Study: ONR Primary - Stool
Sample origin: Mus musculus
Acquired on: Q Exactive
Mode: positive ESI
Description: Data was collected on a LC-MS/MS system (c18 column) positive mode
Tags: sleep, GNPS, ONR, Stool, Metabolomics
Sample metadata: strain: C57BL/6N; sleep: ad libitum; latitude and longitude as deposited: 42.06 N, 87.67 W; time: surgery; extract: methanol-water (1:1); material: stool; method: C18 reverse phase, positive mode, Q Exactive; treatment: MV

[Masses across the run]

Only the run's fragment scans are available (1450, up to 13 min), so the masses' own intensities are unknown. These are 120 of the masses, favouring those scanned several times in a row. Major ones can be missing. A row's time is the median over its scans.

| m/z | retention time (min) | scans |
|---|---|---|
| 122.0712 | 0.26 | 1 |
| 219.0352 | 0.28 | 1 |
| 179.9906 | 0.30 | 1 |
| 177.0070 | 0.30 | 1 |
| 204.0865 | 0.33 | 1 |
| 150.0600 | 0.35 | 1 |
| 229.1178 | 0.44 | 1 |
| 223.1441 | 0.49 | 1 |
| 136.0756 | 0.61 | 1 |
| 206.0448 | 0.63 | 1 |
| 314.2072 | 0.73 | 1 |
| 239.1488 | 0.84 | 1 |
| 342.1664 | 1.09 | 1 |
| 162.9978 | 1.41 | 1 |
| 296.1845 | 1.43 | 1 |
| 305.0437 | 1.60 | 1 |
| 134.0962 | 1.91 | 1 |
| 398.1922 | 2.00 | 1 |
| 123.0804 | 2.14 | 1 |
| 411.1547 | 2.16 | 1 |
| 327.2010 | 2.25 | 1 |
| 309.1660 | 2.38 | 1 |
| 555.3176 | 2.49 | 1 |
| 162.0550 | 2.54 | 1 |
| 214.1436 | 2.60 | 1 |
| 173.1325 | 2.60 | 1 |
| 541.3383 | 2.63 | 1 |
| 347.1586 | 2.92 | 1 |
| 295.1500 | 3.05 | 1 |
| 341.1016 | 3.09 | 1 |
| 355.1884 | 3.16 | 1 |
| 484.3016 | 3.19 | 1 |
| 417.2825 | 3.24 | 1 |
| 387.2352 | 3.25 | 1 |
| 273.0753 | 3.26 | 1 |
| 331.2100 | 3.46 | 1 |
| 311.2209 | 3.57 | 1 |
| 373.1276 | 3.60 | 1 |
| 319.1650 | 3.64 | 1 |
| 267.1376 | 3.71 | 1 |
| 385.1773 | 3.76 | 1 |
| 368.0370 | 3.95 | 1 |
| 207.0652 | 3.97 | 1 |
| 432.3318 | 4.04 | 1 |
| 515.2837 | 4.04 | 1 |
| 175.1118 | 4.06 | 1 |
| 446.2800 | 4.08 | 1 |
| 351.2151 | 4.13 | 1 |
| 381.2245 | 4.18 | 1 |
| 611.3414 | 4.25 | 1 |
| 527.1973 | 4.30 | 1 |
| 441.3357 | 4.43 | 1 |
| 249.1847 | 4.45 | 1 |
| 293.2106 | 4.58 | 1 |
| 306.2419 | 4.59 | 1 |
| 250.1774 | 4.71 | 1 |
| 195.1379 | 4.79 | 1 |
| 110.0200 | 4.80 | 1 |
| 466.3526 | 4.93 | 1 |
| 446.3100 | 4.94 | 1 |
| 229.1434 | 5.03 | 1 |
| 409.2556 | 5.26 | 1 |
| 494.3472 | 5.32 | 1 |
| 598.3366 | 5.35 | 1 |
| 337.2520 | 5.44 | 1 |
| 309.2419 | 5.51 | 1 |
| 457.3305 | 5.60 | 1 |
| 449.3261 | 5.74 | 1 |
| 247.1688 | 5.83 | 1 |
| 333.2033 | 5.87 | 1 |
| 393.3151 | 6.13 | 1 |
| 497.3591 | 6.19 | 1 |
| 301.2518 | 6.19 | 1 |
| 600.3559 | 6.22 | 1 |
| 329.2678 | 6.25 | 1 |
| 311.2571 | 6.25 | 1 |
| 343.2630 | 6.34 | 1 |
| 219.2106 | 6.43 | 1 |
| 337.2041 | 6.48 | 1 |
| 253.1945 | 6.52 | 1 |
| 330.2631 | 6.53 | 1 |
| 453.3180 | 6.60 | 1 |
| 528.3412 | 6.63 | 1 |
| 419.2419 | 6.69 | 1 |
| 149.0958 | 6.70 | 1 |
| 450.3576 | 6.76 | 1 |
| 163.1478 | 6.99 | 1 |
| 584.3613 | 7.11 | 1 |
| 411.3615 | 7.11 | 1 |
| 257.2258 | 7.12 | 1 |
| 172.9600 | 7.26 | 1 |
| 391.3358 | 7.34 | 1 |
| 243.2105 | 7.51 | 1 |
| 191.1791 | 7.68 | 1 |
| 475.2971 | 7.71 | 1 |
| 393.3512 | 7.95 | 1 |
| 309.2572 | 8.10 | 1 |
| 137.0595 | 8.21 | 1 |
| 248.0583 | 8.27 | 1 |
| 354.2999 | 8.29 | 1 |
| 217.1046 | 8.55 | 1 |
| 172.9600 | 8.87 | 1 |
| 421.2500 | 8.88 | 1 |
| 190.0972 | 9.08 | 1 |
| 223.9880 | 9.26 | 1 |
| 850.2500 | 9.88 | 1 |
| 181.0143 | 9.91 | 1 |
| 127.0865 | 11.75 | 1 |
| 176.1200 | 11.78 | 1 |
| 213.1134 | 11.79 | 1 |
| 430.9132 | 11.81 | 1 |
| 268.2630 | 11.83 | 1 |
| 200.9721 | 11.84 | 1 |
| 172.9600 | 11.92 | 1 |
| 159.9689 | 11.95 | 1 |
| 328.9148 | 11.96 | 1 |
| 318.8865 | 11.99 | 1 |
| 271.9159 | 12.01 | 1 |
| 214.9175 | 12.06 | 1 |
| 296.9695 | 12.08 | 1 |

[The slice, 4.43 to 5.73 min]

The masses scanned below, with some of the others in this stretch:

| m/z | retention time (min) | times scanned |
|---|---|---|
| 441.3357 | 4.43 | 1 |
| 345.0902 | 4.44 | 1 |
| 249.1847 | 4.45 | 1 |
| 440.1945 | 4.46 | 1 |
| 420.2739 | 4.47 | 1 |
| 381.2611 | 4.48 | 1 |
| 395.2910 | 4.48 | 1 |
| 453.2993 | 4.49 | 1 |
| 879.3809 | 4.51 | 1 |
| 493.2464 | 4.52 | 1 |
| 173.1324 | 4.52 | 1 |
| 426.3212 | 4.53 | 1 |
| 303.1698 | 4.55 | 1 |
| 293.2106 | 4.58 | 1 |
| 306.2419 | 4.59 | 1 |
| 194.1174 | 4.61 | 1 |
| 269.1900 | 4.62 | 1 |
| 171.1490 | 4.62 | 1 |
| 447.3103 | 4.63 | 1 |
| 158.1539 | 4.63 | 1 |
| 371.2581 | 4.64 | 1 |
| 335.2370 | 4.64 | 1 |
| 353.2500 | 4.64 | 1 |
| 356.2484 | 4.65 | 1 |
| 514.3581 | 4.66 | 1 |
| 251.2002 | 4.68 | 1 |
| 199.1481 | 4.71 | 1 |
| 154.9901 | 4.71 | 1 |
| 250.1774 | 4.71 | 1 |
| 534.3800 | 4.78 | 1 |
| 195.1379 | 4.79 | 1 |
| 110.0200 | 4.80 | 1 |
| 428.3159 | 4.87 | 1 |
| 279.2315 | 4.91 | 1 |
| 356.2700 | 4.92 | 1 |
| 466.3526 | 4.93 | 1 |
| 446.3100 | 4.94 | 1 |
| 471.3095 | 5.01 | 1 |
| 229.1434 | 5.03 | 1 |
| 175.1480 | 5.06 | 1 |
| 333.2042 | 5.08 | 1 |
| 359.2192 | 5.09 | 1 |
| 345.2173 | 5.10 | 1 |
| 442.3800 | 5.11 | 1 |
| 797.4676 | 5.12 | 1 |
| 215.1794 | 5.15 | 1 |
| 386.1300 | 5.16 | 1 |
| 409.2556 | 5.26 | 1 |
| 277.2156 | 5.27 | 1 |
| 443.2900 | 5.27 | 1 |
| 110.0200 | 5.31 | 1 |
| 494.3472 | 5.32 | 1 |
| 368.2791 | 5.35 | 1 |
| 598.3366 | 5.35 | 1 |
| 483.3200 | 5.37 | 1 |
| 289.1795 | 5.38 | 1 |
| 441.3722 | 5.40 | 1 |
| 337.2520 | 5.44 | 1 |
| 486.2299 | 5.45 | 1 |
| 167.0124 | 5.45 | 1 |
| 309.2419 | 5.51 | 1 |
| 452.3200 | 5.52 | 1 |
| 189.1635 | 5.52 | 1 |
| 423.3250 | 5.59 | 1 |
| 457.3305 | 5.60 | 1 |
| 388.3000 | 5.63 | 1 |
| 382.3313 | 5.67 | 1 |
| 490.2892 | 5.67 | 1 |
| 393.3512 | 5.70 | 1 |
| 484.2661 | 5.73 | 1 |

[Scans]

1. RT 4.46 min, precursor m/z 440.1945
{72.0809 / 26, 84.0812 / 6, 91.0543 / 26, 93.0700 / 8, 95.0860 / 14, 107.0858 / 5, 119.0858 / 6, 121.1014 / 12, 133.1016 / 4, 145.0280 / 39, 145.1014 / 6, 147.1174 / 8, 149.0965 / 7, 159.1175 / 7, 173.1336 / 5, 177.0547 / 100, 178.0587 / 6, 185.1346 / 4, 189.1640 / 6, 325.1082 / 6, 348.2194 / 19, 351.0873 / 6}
Small ions: 149.0965 C10H13O+, 147.1174 C11H15+, 145.1014 C11H13+, 121.1014 C9H13+, 119.0858 C9H11+, 95.0860 C7H11+, 93.0700 C7H9+, 91.0543 C7H7+, 84.0812 C5H10N+, 72.0809 C4H10N+. Ranked ion formulas (unconfirmed): C20H31N3O6P+, score 0.17.

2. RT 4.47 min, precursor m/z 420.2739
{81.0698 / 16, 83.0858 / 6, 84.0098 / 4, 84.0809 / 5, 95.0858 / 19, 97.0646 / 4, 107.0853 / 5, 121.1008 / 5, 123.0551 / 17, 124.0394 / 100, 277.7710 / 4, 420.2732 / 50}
Small ions: 124.0394 C6H6NO2+, 123.0551 C6H7N2O+, 107.0853 C8H11+, 95.0858 C7H11+, 83.0858 C6H11+, 81.0698 C6H9+.

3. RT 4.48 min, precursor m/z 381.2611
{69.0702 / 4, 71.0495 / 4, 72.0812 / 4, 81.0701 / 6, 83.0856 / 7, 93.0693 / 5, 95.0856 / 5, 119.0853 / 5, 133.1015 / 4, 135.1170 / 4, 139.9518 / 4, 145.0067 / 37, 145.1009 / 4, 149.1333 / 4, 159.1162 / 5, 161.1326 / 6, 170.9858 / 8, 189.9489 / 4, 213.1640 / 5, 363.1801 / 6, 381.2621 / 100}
Ion formula probably C22H37O5+. This scan alone may not settle the call.

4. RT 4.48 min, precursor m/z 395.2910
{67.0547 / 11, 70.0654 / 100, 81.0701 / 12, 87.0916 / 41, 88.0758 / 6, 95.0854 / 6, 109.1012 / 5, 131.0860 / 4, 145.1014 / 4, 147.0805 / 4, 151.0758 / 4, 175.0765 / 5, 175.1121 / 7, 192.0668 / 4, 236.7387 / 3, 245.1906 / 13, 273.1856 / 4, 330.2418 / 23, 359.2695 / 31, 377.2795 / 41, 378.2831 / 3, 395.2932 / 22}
C22H39N2O4+; most likely C22H38N2O4 as [M+H]+. No structure assigned.
Peaks: 67.0547 = C5H7+; 70.0654 = C4H8N+; 81.0701 = C6H9+; 87.0916 = C4H11N2+; 88.0758 = C4H10NO+; 95.0854 = C7H11+; 109.1012 = C8H13+; 147.0805 = C10H11O+; 151.0758 = C9H11O2+; 175.1121 = C12H15O+; 245.1906 = C17H25O+; 330.2418 = C21H32NO2+; 359.2695 = C22H35N2O2+ (2 H2O lost); 377.2795 = C22H37N2O3+ (H2O lost); 395.2932 = precursor

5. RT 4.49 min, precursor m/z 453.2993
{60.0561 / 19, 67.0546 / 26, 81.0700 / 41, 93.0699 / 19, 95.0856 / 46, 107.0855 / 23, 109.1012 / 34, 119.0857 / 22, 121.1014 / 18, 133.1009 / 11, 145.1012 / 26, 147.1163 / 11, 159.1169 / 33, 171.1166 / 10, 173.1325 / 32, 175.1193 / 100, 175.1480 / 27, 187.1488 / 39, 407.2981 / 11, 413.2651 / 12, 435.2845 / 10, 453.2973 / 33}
Ion formula C29H41O4+; adduct and structure open. This ion alone may not settle the call.
Peaks: 67.0546 = C5H7+; 81.0700 = C6H9+; 93.0699 = C7H9+; 95.0856 = C7H11+; 107.0855 = C8H11+; 109.1012 = C8H13+; 119.0857 = C9H11+; 121.1014 = C9H13+; 133.1009 = C10H13+; 145.1012 = C11H13+; 147.1163 = C11H15+; 159.1169 = C12H15+; 171.1166 = C13H15+; 173.1325 = C13H17+; 175.1480 = C13H19+; 187.1488 = C14H19+; 453.2973 = precursor

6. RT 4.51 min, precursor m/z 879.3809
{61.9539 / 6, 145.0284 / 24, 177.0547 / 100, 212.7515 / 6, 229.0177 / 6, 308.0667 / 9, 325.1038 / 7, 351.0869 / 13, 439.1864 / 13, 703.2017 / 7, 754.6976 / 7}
C48H55N4O12+; most likely C48H54N4O12 as [M+H]+. No structure assigned. This scan alone may not settle the call.
Chance of each structure for C48H54N4O12 [M+H]+: COc1cc(C=CC(=O)NCCCCNC(=O)C=Cc2cc(OC)c3c(c2)C(C(=O)NCCCCNC(=O)C=Cc2ccc(O)c(OC)c2)C(c2ccc(O)c(OC)c2)O3)ccc1O (in silico): 11%; something else: 89%
Peaks: 145.0284 = C9H5O2+; 177.0547 = C10H9O3+; 308.0667 = C16H10N3O4+; 325.1038 = C14H17N2O7+; 439.1864 = C24H27N2O6+

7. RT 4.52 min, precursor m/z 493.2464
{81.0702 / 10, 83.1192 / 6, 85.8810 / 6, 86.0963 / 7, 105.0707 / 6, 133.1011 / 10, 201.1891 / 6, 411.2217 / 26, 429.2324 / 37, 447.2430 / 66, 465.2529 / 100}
Mass differences fit CO to 465.2529. Small ions: 133.1011 C10H13+, 86.0963 C5H12N+, 81.0702 C6H9+.

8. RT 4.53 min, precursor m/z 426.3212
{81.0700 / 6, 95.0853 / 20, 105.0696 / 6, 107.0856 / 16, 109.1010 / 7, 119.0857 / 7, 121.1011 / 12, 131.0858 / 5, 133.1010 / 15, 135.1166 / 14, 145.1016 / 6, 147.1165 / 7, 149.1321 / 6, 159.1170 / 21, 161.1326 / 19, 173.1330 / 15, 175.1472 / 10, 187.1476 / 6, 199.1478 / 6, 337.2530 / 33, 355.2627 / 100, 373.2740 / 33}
Likely Muricholic acid, CC(CCC(=O)O)C1CCC2C3C(O)C(O)C4CC(O)CCC4(C)C3CCC12C (C24H40O5, [M+NH4]+).
Chance of each structure for C24H40O5 [M+NH4]+: Muricholic acid, CC(CCC(=O)O)C1CCC2C3C(O)C(O)C4CC(O)CCC4(C)C3CCC12C: 72%; CC(CCC(=O)O)C1CCC2C3C(O)CC4CC(O)CCC4(C)C3C(O)CC12C: 5%; something else: 23%
Peaks: 81.0700 = C6H9+; 95.0853 = C7H11+; 105.0696 = C8H9+; 107.0856 = C8H11+; 109.1010 = C8H13+; 119.0857 = C9H11+; 121.1011 = C9H13+; 131.0858 = C10H11+; 133.1010 = C10H13+; 135.1166 = C10H15+; 145.1016 = C11H13+; 147.1165 = C11H15+; 149.1321 = C11H17+; 159.1170 = C12H15+; 161.1326 = C12H17+; 173.1330 = C13H17+; 175.1472 = C13H19+; 187.1476 = C14H19+; 199.1478 = C15H19+; 337.2530 = C24H33O+; 355.2627 = C24H35O2+; 373.2740 = C24H37O3+ (2 H2O + NH3 lost)

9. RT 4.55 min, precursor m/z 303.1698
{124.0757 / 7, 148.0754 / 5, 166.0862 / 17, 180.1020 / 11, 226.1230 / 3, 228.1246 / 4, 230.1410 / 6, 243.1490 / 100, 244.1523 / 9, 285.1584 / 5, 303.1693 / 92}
[M+H]+ of C17H22N2O3; a weak lead is CCC1=C(C)C(=O)NC1=Cc1[nH]c(C)c(CCC(=O)O)c1C or something close to it.
Chance of each structure for C17H22N2O3 [M+H]+: CCC1=C(C)C(=O)NC1=Cc1[nH]c(C)c(CCC(=O)O)c1C: 29%; CCC1=C(CC)C(=Cc2[nH]cc(CCC(=O)O)c2C)NC1=O: 5%; CCC1=C(C)C(=O)NC1=Cc1cc(C)c(CCCC(=O)O)[nH]1: 4%; something else: 62%
Peaks: 124.0757 = C7H10NO+; 148.0754 = C9H10NO+; 166.0862 = C9H12NO2+; 180.1020 = C10H14NO2+; 243.1490 = C15H19N2O+ (C2H4O2 lost); 285.1584 = C17H21N2O2+ (H2O lost); 303.1693 = precursor

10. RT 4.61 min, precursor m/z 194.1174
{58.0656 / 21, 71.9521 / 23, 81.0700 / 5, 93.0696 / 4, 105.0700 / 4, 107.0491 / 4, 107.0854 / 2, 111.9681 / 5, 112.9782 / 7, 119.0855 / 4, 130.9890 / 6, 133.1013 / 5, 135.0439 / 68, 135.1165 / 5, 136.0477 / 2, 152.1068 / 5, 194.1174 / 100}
C11H16NO2+; most likely C11H16NO2 as [M]+. No structure assigned.
Chance of each structure for C11H16NO2 [M]+: (4-carboxyphenyl)methyl-trimethylazanium, C[N+](C)(C)Cc1ccc(C(=O)O)cc1: 48%; (3-carboxyphenyl)methyl-trimethylazanium, C[N+](C)(C)Cc1cccc(C(=O)O)c1: 3%; something else: 49%
Peaks: 58.0656 = C3H8N+; 81.0700 = C6H9+; 93.0696 = C7H9+; 105.0700 = C8H9+ (C3H7NO2 lost); 107.0491 = C7H7O+ (C4H9NO lost); 119.0855 = C9H11+ (C2H5NO2 lost); 133.1013 = C10H13+ (CH3NO2 lost); 135.0439 = C8H7O2+ (C3H9N lost); 135.1165 = C10H15+ (CHNO2 lost); 152.1068 = C9H14NO+ (C2H2O lost); 194.1174 = precursor

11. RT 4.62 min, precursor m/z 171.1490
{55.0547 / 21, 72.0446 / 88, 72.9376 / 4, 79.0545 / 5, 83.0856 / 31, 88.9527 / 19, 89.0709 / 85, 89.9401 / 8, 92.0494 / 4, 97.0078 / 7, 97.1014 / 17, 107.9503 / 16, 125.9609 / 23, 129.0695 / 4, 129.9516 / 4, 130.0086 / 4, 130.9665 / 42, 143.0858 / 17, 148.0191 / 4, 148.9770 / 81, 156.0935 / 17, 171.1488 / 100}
Tentatively 3-Cyclohexyl-1,1-dimethylurea, CN(C)C(=O)NC1CCCCC1 (C9H18N2O, [M+H]+).
Chance of each structure for C9H18N2O [M+H]+: 3-Cyclohexyl-1,1-dimethylurea, CN(C)C(=O)NC1CCCCC1: 58%; something else: 42%
Peaks: 55.0547 = C4H7+; 72.0446 = C3H6NO+ (C6H13N lost); 79.0545 = C6H7+; 83.0856 = C6H11+ (C3H8N2O lost); 89.0709 = C3H9N2O+ (C6H10 lost); 92.0494 = C6H6N+; 97.1014 = C7H13+ (C2H6N2O lost); 171.1488 = precursor

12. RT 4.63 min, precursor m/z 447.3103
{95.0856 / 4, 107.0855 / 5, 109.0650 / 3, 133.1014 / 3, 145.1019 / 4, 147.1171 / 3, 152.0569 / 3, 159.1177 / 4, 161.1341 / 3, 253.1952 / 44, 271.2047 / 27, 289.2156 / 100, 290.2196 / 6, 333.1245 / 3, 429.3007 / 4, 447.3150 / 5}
C27H43O5+; most likely C27H42O5 as [M+H]+. No structure assigned.
Peaks: 107.0855 = C8H11+; 145.1019 = C11H13+; 253.1952 = C19H25+; 271.2047 = C19H27O+; 289.2156 = C19H29O2+; 447.3150 = precursor

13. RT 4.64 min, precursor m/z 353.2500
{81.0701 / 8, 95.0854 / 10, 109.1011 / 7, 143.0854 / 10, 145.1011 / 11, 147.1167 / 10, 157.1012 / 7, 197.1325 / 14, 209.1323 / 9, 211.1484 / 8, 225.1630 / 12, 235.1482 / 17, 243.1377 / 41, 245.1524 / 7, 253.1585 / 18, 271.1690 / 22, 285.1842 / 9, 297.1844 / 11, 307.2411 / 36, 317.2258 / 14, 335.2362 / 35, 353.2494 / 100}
Small ions: 147.1167 C11H15+, 145.1011 C11H13+, 143.0854 C11H11+, 109.1011 C8H13+, 95.0854 C7H11+, 81.0701 C6H9+.

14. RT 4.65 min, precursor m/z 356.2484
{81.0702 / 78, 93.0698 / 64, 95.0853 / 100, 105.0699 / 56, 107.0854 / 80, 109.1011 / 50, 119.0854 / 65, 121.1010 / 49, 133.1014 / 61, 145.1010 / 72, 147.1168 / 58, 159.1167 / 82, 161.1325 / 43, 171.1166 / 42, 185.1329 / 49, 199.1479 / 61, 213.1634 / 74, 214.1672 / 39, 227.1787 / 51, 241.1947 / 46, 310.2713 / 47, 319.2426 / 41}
Small ions: 147.1168 C11H15+, 145.1010 C11H13+, 133.1014 C10H13+, 121.1010 C9H13+, 119.0854 C9H11+, 109.1011 C8H13+, 107.0854 C8H11+, 105.0699 C8H9+, 95.0853 C7H11+, 93.0698 C7H9+, 81.0702 C6H9+.

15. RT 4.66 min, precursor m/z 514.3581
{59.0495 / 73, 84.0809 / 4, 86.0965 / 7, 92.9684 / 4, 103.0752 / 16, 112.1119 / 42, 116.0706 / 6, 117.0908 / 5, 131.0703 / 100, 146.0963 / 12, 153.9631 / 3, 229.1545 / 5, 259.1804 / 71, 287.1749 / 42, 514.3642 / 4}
Ion formula probably C24H52NO10+.
Peaks: 59.0495 = C3H7O+; 103.0752 = C5H11O2+; 117.0908 = C6H13O2+; 131.0703 = C6H11O3+; 514.3642 = precursor

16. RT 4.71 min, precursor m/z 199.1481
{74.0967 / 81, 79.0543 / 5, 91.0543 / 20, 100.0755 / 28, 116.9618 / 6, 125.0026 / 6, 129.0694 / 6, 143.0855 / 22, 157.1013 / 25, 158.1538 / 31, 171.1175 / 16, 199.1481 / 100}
Ion formula probably C15H19+.

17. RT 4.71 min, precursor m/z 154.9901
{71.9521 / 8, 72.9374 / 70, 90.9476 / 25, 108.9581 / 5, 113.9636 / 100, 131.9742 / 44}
Reads as inorganic or metal-containing ion.

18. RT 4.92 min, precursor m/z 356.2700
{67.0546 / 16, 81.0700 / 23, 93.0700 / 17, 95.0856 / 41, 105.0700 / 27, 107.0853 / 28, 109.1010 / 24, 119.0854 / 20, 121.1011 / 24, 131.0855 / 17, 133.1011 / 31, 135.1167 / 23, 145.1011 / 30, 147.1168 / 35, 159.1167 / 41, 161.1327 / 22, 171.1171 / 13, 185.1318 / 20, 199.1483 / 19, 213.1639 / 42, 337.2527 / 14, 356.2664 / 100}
Small ions: 171.1171 C13H15+, 161.1327 C12H17+, 159.1167 C12H15+, 147.1168 C11H15+, 145.1011 C11H13+, 135.1167 C10H15+, 133.1011 C10H13+, 131.0855 C10H11+, 121.1011 C9H13+, 119.0854 C9H11+, 109.1010 C8H13+, 107.0853 C8H11+, 105.0700 C8H9+, 95.0856 C7H11+, 93.0700 C7H9+, 81.0700 C6H9+, 67.0546 C5H7+. Ranked ion formulas (unconfirmed): C22H34N3O+, score 0.15.

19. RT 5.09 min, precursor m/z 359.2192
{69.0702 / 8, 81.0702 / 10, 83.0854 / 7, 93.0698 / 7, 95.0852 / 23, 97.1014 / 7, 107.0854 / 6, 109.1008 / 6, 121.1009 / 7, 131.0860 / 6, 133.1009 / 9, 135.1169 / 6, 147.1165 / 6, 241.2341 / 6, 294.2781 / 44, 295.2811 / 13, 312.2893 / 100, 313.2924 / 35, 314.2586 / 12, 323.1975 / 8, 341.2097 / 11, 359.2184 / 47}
Ion formula probably C22H31O4+. This scan alone may not settle the call. Some main peaks are unassigned, so the spectrum may be mixed.

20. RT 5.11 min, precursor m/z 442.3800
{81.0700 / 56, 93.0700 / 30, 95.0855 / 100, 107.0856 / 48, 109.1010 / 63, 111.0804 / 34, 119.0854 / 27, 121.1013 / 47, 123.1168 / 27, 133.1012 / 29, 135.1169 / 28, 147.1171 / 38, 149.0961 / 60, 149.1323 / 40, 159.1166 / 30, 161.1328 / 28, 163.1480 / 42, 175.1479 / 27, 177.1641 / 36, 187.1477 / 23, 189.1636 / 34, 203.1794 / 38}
Ranked ion formulas (unconfirmed): C28H48N3O+, score 0.58. If right, neutral C28H47N3O, [M+H]+. If C28H48N3O+: peaks explained: 203.1794 C15H23+, 189.1636 C14H21+, 187.1477 C14H19+, 177.1641 C13H21+, 175.1479 C13H19+, 163.1480 C12H19+, 161.1328 C12H17+, 159.1166 C12H15+, 149.1323 C11H17+, 149.0961 C10H13O+, 147.1171 C11H15+, 135.1169 C10H15+, 133.1012 C10H13+, 123.1168 C9H15+, 121.1013 C9H13+, 119.0854 C9H11+, 111.0804 C7H11O+, 109.1010 C8H13+, 107.0856 C8H11+, 95.0855 C7H11+, 93.0700 C7H9+, 81.0700 C6H9+.

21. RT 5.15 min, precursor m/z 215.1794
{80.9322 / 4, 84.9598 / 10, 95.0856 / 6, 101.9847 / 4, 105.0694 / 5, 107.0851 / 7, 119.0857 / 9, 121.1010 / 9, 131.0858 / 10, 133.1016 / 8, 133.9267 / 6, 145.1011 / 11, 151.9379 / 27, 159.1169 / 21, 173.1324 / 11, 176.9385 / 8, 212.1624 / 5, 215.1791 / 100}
Ion formula C16H23+; adduct and structure open.
Peaks: 95.0856 = C7H11+; 105.0694 = C8H9+; 107.0851 = C8H11+; 119.0857 = C9H11+ (C7H12 lost); 121.1010 = C9H13+ (C7H10 lost); 131.0858 = C10H11+ (C6H12 lost); 133.1016 = C10H13+ (C6H10 lost); 145.1011 = C11H13+ (C5H10 lost); 159.1169 = C12H15+ (C4H8 lost); 173.1324 = C13H17+ (C3H6 lost); 215.1791 = precursor

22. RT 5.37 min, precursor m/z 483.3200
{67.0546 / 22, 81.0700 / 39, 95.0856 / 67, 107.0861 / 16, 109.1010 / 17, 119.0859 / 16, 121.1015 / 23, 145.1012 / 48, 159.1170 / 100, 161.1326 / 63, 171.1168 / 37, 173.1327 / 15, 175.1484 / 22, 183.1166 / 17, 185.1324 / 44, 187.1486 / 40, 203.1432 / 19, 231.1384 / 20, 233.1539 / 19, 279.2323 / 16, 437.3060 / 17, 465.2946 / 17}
Ion formula probably C29H43N2O4+. This scan alone may not settle the call.
Peaks: 67.0546 = C5H7+; 81.0700 = C6H9+; 95.0856 = C7H11+; 107.0861 = C8H11+; 109.1010 = C8H13+; 119.0859 = C9H11+; 121.1015 = C9H13+; 145.1012 = C11H13+; 159.1170 = C12H15+; 161.1326 = C12H17+; 171.1168 = C13H15+; 173.1327 = C13H17+; 175.1484 = C13H19+; 183.1166 = C14H15+; 185.1324 = C14H17+; 187.1486 = C14H19+; 203.1432 = C14H19O+; 231.1384 = C15H19O2+; 233.1539 = C15H21O2+; 279.2323 = C18H31O2+

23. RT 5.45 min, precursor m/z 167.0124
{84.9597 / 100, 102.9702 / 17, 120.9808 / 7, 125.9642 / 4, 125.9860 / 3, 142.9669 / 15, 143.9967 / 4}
Reads as inorganic or metal-containing ion.

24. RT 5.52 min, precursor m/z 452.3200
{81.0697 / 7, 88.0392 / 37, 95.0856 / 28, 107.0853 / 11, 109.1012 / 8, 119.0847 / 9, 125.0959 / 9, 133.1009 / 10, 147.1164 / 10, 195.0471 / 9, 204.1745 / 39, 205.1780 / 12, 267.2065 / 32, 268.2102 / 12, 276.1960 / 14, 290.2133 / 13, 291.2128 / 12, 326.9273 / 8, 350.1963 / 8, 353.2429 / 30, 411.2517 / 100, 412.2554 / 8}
Ion formula probably C25H43N2O5+. What was isolated is the M+1 isotope of that ion.

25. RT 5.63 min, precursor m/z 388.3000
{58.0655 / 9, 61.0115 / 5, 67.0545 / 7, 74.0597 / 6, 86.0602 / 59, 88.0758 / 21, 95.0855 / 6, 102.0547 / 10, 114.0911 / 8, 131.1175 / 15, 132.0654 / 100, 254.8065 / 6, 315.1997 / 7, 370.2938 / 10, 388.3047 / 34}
Small ions: 132.0654 C5H10NO3+, 114.0911 C6H12NO+, 102.0547 C4H8NO2+, 95.0855 C7H11+, 88.0758 C4H10NO+, 86.0602 C4H8NO+, 74.0597 C3H8NO+, 67.0545 C5H7+, 58.0655 C3H8N+.

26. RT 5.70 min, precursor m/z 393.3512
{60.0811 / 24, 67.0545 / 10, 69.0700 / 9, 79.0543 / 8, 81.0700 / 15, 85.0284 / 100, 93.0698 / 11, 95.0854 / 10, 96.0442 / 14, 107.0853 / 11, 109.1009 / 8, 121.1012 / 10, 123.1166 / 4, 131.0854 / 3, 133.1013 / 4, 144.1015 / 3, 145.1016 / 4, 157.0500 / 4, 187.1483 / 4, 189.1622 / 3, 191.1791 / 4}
Ion formula probably C29H45+. This scan alone may not settle the call. Some main peaks are unassigned, so the spectrum may be mixed.

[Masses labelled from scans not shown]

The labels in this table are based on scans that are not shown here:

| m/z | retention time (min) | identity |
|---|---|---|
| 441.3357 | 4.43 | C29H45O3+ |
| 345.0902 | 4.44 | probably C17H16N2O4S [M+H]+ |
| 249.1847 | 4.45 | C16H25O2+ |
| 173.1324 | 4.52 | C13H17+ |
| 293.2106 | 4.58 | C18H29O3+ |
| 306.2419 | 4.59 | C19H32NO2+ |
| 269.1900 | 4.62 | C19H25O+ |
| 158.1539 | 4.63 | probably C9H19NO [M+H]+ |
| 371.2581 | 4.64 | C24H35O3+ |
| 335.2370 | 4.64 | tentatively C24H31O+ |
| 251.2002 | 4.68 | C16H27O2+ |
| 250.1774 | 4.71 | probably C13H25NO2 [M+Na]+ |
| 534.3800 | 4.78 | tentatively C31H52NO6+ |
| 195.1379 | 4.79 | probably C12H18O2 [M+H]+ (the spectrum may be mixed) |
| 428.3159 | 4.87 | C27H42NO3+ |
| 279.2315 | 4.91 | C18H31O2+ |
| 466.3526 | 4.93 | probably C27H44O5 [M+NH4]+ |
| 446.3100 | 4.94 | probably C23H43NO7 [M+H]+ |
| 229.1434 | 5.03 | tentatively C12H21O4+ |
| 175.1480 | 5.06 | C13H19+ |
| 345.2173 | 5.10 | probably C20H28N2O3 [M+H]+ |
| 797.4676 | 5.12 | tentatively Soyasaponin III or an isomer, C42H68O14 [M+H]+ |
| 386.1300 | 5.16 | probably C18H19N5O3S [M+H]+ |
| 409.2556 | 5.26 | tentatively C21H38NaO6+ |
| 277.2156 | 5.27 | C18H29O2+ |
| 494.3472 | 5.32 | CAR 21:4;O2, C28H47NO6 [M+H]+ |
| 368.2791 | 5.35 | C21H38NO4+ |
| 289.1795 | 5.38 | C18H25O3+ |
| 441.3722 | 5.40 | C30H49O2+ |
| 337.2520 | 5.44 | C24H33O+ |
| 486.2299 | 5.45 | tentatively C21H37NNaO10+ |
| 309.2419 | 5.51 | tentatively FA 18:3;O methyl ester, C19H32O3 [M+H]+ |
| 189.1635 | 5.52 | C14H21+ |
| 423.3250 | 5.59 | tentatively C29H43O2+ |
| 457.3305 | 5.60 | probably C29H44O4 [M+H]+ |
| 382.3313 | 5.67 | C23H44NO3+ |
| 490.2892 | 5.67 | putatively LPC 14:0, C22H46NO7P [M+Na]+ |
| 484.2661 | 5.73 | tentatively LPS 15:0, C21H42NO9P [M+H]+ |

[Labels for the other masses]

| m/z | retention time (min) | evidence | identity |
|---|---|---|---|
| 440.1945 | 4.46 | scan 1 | not assigned |
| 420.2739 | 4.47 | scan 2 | not assigned |
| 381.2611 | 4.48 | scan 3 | tentatively C22H37O5+ |
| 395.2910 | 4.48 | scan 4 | probably C22H38N2O4 [M+H]+ |
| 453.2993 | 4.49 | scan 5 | probably C29H41O4+ |
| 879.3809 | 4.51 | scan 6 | probably C48H54N4O12 [M+H]+ |
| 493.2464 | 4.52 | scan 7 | not assigned |
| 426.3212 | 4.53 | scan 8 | likely Muricholic acid, C24H40O5 [M+NH4]+ |
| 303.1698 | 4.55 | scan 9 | tentatively CCC1=C(C)C(=O)NC1=Cc1[nH]c(C)c(CCC(=O)O)c1C or an isomer, C17H22N2O3 [M+H]+ |
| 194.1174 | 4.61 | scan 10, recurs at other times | probably C11H16NO2 [M]+ (perhaps background, or a peak's tail) |
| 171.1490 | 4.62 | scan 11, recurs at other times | tentatively 3-Cyclohexyl-1,1-dimethylurea, C9H18N2O [M+H]+ (perhaps background, or a peak's tail) |
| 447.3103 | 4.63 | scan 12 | probably C27H42O5 [M+H]+ |
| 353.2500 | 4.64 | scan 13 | not assigned |
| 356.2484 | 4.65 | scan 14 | not assigned |
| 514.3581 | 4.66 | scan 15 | tentatively C24H52NO10+ |
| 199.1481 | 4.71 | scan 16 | tentatively C15H19+ |
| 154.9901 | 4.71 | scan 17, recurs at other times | probably an inorganic or metal-containing ion (perhaps background, or a peak's tail) |
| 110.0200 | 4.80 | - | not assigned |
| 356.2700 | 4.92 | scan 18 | not assigned |
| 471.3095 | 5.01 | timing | probably [M+Na]+ of the molecule that gives 466.3526 (C27H44O5) |
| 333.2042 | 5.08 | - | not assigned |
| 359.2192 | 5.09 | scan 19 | tentatively C22H31O4+ (the spectrum may be mixed) |
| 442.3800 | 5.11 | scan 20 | not assigned |
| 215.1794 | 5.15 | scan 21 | C16H23+ |
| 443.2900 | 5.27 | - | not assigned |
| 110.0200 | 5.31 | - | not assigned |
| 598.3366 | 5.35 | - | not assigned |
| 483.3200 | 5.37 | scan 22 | tentatively C29H43N2O4+ |
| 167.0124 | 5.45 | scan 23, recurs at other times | probably an inorganic or metal-containing ion (perhaps background, or a peak's tail) |
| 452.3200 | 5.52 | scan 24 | perhaps an isotope peak of C25H43N2O5+ |
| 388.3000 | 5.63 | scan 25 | not assigned |
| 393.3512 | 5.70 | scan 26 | tentatively C29H45+ (the spectrum may be mixed) |

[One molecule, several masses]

- At 4.93 min, 2 masses probably come from one molecule, C27H44O5: 466.3526 [M+NH4]+ and 471.3095 [M+Na]+.